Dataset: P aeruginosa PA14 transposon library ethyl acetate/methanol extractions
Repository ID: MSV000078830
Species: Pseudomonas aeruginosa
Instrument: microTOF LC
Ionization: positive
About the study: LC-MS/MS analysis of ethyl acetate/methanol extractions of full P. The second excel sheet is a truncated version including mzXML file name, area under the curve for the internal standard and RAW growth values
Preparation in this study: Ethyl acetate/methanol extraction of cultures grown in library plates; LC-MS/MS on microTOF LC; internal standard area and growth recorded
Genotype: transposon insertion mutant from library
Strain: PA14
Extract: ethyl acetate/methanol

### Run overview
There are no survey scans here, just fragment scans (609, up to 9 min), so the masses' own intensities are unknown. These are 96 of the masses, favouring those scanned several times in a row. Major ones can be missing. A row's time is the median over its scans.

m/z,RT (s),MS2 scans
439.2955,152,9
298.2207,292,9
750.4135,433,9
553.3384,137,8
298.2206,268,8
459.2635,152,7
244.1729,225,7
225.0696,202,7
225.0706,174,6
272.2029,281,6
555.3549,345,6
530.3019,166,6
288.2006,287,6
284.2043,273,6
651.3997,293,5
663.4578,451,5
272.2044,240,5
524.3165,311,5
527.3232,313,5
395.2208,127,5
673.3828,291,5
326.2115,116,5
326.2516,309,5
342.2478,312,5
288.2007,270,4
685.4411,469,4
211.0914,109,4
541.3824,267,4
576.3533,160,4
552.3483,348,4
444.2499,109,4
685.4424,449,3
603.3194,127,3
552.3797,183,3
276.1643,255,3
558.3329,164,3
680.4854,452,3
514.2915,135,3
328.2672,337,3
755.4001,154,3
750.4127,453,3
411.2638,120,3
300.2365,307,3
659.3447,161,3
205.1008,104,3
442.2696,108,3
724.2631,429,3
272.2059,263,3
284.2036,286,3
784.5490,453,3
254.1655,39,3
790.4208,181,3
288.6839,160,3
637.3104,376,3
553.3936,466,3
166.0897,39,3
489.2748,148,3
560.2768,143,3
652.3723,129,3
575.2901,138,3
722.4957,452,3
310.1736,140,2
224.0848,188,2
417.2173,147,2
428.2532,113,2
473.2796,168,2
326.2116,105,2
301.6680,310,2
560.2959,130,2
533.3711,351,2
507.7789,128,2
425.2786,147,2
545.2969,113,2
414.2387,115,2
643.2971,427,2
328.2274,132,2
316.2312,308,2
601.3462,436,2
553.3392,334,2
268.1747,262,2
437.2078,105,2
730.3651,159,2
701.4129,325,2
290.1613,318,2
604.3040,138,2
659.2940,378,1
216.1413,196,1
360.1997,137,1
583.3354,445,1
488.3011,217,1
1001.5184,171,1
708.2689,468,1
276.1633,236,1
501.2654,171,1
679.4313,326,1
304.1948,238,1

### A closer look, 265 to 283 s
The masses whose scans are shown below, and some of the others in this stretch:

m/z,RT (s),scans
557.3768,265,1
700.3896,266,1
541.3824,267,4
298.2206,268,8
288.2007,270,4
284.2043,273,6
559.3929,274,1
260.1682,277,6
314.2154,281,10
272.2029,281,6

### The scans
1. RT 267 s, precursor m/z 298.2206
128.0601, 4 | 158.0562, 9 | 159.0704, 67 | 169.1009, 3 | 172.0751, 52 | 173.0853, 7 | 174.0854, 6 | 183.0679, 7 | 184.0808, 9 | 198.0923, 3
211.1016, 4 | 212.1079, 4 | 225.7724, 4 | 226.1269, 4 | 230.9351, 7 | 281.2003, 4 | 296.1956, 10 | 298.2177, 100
Tentative composition C20H28NO+. A better scan would help confirm this.

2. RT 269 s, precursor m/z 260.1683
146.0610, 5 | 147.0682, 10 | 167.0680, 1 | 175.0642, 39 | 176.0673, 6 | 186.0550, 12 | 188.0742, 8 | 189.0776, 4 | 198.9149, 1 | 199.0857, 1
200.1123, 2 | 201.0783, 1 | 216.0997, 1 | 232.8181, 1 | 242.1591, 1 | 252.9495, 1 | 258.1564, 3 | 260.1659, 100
Probably not a sample metabolite as such: calcium adduct ion, CaC15H26N+. A better scan would help confirm this. (p = 0.70)

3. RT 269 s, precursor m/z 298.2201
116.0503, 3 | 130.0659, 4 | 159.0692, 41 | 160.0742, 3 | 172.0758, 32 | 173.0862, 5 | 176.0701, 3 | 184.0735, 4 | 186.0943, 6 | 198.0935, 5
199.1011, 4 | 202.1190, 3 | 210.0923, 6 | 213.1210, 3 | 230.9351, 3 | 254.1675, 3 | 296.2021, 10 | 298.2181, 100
Tentative composition C20H28NO+. A better scan would help confirm this. (p = 0.79).
Ranked candidates for C20H27NO [M+H]+: 2-[(Z)-undec-4-enyl]-1H-quinolin-4-one, CCCCCCC=CCCCc1cc(=O)c2ccccc2[nH]1, p=7%; 2-[(Z)-dec-3-enyl]-1-methylquinolin-4-one, CCCCCCC=CCCc1cc(=O)c2ccccc2n1C, p=3%; something else, p=90%

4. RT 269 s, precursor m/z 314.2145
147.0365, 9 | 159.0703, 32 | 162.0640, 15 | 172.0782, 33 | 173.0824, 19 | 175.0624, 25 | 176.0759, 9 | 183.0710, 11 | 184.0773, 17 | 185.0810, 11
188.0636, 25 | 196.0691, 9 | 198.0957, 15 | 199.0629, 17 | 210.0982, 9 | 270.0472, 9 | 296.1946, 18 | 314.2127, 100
Tentative composition C20H28NO2+.

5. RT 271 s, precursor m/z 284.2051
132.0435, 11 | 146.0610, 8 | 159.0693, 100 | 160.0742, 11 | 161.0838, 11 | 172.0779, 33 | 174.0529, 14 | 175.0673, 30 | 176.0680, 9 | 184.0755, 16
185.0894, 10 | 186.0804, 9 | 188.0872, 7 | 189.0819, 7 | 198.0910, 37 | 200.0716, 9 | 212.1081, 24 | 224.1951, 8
Tentative composition C19H26NO+. (p = 0.76)

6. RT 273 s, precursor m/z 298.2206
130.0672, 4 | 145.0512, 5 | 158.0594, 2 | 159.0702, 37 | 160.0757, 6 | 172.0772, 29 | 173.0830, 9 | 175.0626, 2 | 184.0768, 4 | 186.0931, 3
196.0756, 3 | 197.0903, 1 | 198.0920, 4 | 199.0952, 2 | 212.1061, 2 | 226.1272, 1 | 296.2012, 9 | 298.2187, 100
Tentatively CCCCCCCCC=CCc1cc(=O)c2ccccc2[nH]1 or a related isomer (C20H27NO, [M+H]+).

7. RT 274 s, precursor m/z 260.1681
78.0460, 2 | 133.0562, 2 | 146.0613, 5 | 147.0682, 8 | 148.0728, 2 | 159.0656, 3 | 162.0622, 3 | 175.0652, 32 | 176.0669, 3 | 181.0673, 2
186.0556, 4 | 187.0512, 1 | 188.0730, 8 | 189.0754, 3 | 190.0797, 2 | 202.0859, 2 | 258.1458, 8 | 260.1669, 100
Likely formula C16H21NO2 ([M+H]+, ion C16H22NO2+).

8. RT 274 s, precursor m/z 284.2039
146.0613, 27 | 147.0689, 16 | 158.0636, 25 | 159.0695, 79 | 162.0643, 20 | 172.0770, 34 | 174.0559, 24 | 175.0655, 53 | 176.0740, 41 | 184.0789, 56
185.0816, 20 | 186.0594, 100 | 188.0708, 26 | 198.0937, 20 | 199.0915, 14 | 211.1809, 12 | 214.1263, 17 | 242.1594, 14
Likely formula C19H25NO ([M+H]+, ion C19H26NO+). Some main peaks are unassigned, so the spectrum may be mixed.

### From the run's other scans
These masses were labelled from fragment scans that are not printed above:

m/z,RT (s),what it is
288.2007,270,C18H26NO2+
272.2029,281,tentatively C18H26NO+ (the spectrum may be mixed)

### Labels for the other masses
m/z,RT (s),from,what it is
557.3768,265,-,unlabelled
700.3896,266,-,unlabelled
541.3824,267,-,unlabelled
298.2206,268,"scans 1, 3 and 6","tentatively CCCCCCCCC=CCc1cc(=O)c2ccccc2[nH]1 or an isomer, C20H27NO [M+H]+"
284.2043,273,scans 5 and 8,probably C19H25NO [M+H]+ (the spectrum may be mixed)
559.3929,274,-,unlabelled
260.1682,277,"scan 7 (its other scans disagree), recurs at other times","probably C16H21NO2 [M+H]+ (perhaps background, or a peak's tail)"
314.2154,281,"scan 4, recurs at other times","tentatively C20H28NO2+ (perhaps background, or a peak's tail)"